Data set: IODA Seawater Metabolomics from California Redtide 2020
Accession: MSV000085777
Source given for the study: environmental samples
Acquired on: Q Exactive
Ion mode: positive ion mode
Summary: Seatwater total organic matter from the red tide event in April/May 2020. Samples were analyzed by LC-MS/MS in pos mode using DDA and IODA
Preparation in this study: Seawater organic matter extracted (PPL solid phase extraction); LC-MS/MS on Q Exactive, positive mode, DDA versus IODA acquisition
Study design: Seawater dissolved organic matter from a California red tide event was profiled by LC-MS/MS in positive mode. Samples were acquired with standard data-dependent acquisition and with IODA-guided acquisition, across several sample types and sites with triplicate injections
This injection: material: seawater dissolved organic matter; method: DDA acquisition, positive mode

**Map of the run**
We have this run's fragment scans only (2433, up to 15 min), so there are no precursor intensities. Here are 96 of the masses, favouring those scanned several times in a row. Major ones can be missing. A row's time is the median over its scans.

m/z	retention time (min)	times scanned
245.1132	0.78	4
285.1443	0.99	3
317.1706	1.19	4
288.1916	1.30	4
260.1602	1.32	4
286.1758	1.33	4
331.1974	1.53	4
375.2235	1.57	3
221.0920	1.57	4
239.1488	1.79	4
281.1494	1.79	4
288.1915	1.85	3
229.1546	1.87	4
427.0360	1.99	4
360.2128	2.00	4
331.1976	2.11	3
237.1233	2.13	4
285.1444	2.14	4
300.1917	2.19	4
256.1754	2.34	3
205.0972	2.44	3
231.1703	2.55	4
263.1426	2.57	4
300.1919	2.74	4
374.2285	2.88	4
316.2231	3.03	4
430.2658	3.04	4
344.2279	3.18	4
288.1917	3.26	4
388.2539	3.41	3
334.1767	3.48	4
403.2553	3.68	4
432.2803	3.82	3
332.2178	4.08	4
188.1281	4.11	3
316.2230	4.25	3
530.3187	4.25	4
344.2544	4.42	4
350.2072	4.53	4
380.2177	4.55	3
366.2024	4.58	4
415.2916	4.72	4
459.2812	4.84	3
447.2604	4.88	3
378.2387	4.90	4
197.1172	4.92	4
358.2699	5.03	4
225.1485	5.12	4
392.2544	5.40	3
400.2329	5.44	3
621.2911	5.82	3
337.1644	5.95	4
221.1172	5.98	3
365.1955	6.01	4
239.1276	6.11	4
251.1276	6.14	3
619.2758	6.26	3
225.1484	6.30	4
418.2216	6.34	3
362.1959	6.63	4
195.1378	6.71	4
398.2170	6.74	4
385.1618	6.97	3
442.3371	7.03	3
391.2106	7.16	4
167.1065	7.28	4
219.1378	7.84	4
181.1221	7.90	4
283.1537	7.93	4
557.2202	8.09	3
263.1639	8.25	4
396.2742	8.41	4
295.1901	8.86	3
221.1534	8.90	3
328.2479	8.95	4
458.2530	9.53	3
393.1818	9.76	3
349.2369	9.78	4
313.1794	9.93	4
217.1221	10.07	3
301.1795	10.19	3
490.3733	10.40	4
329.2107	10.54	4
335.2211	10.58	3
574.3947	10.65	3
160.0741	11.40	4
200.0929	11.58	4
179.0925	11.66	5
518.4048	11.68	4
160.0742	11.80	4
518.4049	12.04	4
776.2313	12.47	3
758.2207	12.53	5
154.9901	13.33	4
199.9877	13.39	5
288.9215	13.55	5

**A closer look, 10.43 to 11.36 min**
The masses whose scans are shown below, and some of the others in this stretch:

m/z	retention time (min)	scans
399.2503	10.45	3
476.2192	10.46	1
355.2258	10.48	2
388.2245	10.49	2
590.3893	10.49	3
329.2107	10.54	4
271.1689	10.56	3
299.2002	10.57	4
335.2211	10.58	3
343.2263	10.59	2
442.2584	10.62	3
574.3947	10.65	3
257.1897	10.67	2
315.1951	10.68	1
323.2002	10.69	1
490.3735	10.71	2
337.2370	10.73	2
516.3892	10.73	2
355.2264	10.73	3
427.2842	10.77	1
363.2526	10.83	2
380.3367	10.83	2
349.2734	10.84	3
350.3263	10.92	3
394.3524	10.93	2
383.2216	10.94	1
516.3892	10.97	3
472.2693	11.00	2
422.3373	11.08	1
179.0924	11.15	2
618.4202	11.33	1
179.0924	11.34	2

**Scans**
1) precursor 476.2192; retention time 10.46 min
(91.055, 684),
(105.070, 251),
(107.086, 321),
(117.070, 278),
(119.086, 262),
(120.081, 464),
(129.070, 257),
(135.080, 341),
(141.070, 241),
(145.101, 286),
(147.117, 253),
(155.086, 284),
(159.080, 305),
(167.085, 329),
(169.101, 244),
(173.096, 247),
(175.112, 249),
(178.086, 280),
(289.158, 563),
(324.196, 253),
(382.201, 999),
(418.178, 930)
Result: Low-mass fragments fit 169.101 C13H13+, 155.086 C12H11+, 147.117 C11H15+, 145.101 C11H13+, 141.070 C11H9+, 135.080 C9H11O+, 129.070 C10H9+, 120.081 C8H10N+, 119.086 C9H11+, 117.070 C9H9+, 107.086 C8H11+, 105.070 C8H9+, 91.055 C7H7+. Commonly read as 120.081 (phenylalanine immonium), 91.055 (benzyl or tropylium), though other structures fit. Ranked ion formulas (unconfirmed): C25H35NO6P+ 0.36. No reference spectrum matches.

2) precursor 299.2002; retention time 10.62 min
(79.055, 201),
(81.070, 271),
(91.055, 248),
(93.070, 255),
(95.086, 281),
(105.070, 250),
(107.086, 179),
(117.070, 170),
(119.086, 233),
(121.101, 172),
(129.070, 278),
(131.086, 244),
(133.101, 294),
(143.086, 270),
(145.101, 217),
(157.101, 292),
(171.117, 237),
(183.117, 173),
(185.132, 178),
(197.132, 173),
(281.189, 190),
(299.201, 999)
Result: The ion is C20H27O2+. (p = 1.00).
Fragment ions: m/z 79.055 C6H7+; m/z 81.070 C6H9+; m/z 91.055 C7H7+; m/z 93.070 C7H9+; m/z 95.086 C7H11+; m/z 105.070 C8H9+ (loss of C12H18O2); m/z 107.086 C8H11+ (loss of C12H16O2); m/z 117.070 C9H9+ (loss of C11H18O2); m/z 119.086 C9H11+ (loss of C11H16O2); m/z 121.101 C9H13+ (loss of C11H14O2); m/z 129.070 C10H9+ (loss of C10H18O2); m/z 131.086 C10H11+ (loss of C10H16O2); m/z 133.101 C10H13+ (loss of C10H14O2); m/z 143.086 C11H11+ (loss of C9H16O2); m/z 145.101 C11H13+ (loss of C9H14O2); m/z 157.101 C12H13+ (loss of C8H14O2); m/z 171.117 C13H15+ (loss of C7H12O2); m/z 183.117 C14H15+ (loss of C6H12O2); m/z 185.132 C14H17+ (loss of C6H10O2); m/z 197.132 C15H17+ (loss of C5H10O2); m/z 299.201 precursor

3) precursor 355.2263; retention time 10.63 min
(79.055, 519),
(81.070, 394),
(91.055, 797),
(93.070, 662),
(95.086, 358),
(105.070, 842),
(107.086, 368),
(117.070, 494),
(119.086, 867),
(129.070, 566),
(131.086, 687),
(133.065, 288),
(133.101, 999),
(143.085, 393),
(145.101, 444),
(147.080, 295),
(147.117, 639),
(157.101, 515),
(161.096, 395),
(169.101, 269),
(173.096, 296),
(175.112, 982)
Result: The ion is C23H31O3+. (p = 1.00).
Fragment ions: m/z 79.055 C6H7+; m/z 81.070 C6H9+; m/z 91.055 C7H7+; m/z 93.070 C7H9+; m/z 95.086 C7H11+; m/z 105.070 C8H9+; m/z 107.086 C8H11+; m/z 117.070 C9H9+; m/z 119.086 C9H11+; m/z 129.070 C10H9+; m/z 131.086 C10H11+; m/z 133.065 C9H9O+; m/z 133.101 C10H13+; m/z 143.085 C11H11+; m/z 145.101 C11H13+; m/z 147.080 C10H11O+; m/z 147.117 C11H15+; m/z 157.101 C12H13+ (loss of C11H18O3); m/z 161.096 C11H13O+ (loss of C12H18O2); m/z 169.101 C13H13+ (loss of C10H18O3); m/z 173.096 C12H13O+ (loss of C11H18O2); m/z 175.112 C12H15O+ (loss of C11H16O2)

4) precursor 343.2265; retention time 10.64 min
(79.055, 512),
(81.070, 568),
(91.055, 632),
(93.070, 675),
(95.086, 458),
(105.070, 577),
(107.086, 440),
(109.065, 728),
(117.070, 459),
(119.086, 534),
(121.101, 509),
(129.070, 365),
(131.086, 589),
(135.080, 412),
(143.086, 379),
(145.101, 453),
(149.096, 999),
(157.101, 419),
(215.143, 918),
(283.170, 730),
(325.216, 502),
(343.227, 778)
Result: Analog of 7-ethenyl-1,4a,7-trimethyl-6-oxo-2,3,4,8,8a,9,10,10a-octahydrophenanthrene-1-carboxylic acid (C=CC1(C)CC2=C(CC1=O)C1(C)CCCC(C)(C(=O)O)C1CC2); mass difference +26.0157, +C2H2. Ion C22H31O3+, neutral C22H30O3. The formula is firmer than the structure.
Fragment ions: m/z 79.055 C6H7+; m/z 81.070 C6H9+; m/z 91.055 C7H7+; m/z 93.070 C7H9+; m/z 95.086 C7H11+; m/z 105.070 C8H9+; m/z 107.086 C8H11+; m/z 109.065 C7H9O+; m/z 117.070 C9H9+; m/z 119.086 C9H11+; m/z 121.101 C9H13+; m/z 129.070 C10H9+; m/z 131.086 C10H11+; m/z 135.080 C9H11O+; m/z 143.086 C11H11+; m/z 145.101 C11H13+ (loss of C11H18O3); m/z 149.096 C10H13O+ (loss of C12H18O2); m/z 157.101 C12H13+ (loss of C10H18O3); m/z 325.216 C22H29O2+ (loss of H2O); m/z 343.227 precursor

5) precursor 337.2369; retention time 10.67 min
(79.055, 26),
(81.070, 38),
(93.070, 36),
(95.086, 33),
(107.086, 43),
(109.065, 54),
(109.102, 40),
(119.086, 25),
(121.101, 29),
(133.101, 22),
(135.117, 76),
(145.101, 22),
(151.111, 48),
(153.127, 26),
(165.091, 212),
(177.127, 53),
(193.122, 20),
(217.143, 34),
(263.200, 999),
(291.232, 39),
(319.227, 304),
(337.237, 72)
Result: The ion is C20H33O4+. (p = 1.00).
Fragment ions: m/z 107.086 C8H11+; m/z 109.065 C7H9O+; m/z 135.117 C10H15+; m/z 151.111 C10H15O+ (loss of C10H18O3); m/z 165.091 C10H13O2+ (loss of C10H20O2); m/z 177.127 C12H17O+ (loss of C8H16O3); m/z 263.200 C17H27O2+ (loss of C3H6O2); m/z 319.227 C20H31O3+ (loss of H2O); m/z 337.237 precursor

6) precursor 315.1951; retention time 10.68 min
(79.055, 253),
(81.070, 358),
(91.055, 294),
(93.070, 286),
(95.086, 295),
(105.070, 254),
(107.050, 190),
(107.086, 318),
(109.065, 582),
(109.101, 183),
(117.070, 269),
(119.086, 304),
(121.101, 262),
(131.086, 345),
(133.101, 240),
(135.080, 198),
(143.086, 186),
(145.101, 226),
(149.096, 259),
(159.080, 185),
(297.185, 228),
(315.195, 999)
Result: The ion is C20H27O3+. (p = 1.00).
Fragment ions: m/z 79.055 C6H7+; m/z 81.070 C6H9+; m/z 91.055 C7H7+; m/z 93.070 C7H9+; m/z 95.086 C7H11+; m/z 105.070 C8H9+; m/z 107.050 C7H7O+; m/z 107.086 C8H11+; m/z 109.065 C7H9O+; m/z 109.101 C8H13+; m/z 117.070 C9H9+ (loss of C11H18O3); m/z 119.086 C9H11+ (loss of C11H16O3); m/z 121.101 C9H13+ (loss of C11H14O3); m/z 131.086 C10H11+ (loss of C10H16O3); m/z 133.101 C10H13+ (loss of C10H14O3); m/z 135.080 C9H11O+ (loss of C11H16O2); m/z 143.086 C11H11+ (loss of C9H16O3); m/z 145.101 C11H13+ (loss of C9H14O3); m/z 149.096 C10H13O+ (loss of C10H14O2); m/z 159.080 C11H11O+ (loss of C9H16O2); m/z 297.185 C20H25O2+ (loss of H2O); m/z 315.195 precursor

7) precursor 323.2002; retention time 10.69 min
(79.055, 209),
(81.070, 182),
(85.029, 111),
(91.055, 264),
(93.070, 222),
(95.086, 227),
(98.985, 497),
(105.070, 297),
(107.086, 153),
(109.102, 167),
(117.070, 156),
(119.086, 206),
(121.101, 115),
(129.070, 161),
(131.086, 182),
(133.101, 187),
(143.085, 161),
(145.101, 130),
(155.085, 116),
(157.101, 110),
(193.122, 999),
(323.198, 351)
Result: Ion formula probably C22H27O2+. (p = 0.65).
Fragment ions: m/z 79.055 C6H7+; m/z 81.070 C6H9+; m/z 85.029 C4H5O2+; m/z 91.055 C7H7+; m/z 93.070 C7H9+; m/z 95.086 C7H11+; m/z 105.070 C8H9+; m/z 107.086 C8H11+; m/z 109.102 C8H13+; m/z 117.070 C9H9+; m/z 119.086 C9H11+; m/z 121.101 C9H13+; m/z 129.070 C10H9+ (loss of C12H18O2); m/z 131.086 C10H11+ (loss of C12H16O2); m/z 133.101 C10H13+ (loss of C12H14O2); m/z 143.085 C11H11+ (loss of C11H16O2); m/z 145.101 C11H13+ (loss of C11H14O2); m/z 155.085 C12H11+ (loss of C10H16O2); m/z 157.101 C12H13+ (loss of C10H14O2); m/z 193.122 C12H17O2+ (loss of C10H10); m/z 323.198 precursor

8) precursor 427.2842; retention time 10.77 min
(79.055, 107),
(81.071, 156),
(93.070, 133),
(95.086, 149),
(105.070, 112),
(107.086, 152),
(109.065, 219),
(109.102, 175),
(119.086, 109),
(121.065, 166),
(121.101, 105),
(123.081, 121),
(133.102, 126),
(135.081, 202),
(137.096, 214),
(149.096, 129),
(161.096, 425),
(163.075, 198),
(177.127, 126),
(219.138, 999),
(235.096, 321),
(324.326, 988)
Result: Ion C27H39O4+, likely [M+H]+ of C27H38O4; structure open. (p = 0.77).
Fragment ions: m/z 79.055 C6H7+; m/z 81.071 C6H9+; m/z 93.070 C7H9+; m/z 95.086 C7H11+; m/z 105.070 C8H9+; m/z 107.086 C8H11+; m/z 109.065 C7H9O+; m/z 109.102 C8H13+; m/z 119.086 C9H11+; m/z 121.065 C8H9O+; m/z 121.101 C9H13+; m/z 123.081 C8H11O+; m/z 133.102 C10H13+; m/z 135.081 C9H11O+; m/z 137.096 C9H13O+; m/z 149.096 C10H13O+; m/z 161.096 C11H13O+; m/z 163.075 C10H11O2+; m/z 177.127 C12H17O+; m/z 219.138 C14H19O2+; m/z 235.096 C13H15O4+ (loss of C14H24)

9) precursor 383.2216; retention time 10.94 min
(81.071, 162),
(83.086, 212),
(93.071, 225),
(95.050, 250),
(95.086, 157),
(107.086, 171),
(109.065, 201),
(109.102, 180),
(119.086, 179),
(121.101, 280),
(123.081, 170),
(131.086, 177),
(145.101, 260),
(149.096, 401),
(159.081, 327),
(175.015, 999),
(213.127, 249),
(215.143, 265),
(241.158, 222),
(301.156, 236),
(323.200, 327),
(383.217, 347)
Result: Precursor loses C2H4O2 to 323.200. Low-mass fragments fit 149.096 C10H13O+, 145.101 C11H13+, 131.086 C10H11+, 123.081 C8H11O+, 121.101 C9H13+, 119.086 C9H11+, 109.102 C8H13+, 109.065 C7H9O+, 107.086 C8H11+, 95.086 C7H11+, 95.050 C6H7O+, 93.071 C7H9+, 83.086 C6H11+, 81.071 C6H9+. Formula: undetermined. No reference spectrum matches.

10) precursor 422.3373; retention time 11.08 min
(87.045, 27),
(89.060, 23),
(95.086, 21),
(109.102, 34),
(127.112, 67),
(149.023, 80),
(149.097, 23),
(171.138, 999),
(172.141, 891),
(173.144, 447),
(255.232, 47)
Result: Low-mass fragments fit 171.138 C10H19O2+, 127.112 C8H15O+. Formula: undetermined. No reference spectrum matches.

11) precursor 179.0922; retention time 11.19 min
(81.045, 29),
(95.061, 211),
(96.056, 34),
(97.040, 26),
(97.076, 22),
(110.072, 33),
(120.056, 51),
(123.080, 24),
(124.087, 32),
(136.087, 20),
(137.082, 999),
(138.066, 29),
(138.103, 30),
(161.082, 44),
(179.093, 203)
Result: Ion C8H11N4O+, likely [M+H]+ of C8H10N4O; structure open. (p = 0.82).
Fragment ions: m/z 95.061 C5H7N2+ (loss of C3H4N2O); m/z 120.056 C6H6N3+ (loss of C2H5NO); m/z 137.082 C6H9N4+ (loss of C2H2O); m/z 161.082 C8H9N4+ (loss of H2O); m/z 179.093 precursor
Possible structures for C8H10N4O [M+H]+ (probability): N-[(Z)-1-pyrazin-2-ylethylideneamino]acetamide, CC(=O)NN=C(C)c1cnccn1 (0.11); none of these (0.89)

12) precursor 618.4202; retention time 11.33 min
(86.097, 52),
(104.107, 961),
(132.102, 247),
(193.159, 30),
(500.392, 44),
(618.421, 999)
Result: Low-mass fragments fit 132.102 C6H14NO2+, 104.107 C5H14NO+, 86.097 C5H12N+. Commonly read as 104.107 (choline), though other structures fit. Ranked ion formulas (unconfirmed): C32H60NO10+ 0.75. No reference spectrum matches.

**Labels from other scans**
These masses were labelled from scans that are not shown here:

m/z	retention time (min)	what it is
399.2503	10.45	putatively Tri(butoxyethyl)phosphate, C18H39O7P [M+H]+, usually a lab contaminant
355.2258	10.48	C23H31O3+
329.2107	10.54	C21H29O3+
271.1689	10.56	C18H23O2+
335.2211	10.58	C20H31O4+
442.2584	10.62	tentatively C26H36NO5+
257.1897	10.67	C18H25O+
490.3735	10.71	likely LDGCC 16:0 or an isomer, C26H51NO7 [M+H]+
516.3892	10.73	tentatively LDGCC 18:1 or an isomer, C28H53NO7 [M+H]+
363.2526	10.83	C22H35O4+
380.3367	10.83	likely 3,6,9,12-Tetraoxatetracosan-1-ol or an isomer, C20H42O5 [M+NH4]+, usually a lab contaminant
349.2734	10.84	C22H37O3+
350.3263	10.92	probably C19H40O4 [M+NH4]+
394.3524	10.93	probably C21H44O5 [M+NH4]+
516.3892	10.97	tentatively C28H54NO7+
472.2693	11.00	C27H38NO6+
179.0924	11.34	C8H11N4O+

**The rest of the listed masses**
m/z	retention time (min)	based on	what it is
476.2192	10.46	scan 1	unlabelled
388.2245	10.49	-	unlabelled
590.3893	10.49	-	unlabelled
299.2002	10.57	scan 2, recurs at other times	C20H27O2+ (perhaps background, or a peak's tail)
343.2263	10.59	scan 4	C22H31O3+
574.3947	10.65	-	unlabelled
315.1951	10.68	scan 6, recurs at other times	C20H27O3+ (perhaps background, or a peak's tail)
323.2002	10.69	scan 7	tentatively C22H27O2+
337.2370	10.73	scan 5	C20H33O4+
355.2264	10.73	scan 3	C23H31O3+
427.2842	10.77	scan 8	probably C27H38O4 [M+H]+
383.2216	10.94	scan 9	unlabelled
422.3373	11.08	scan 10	unlabelled
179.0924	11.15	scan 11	probably C8H10N4O [M+H]+
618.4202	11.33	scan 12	unlabelled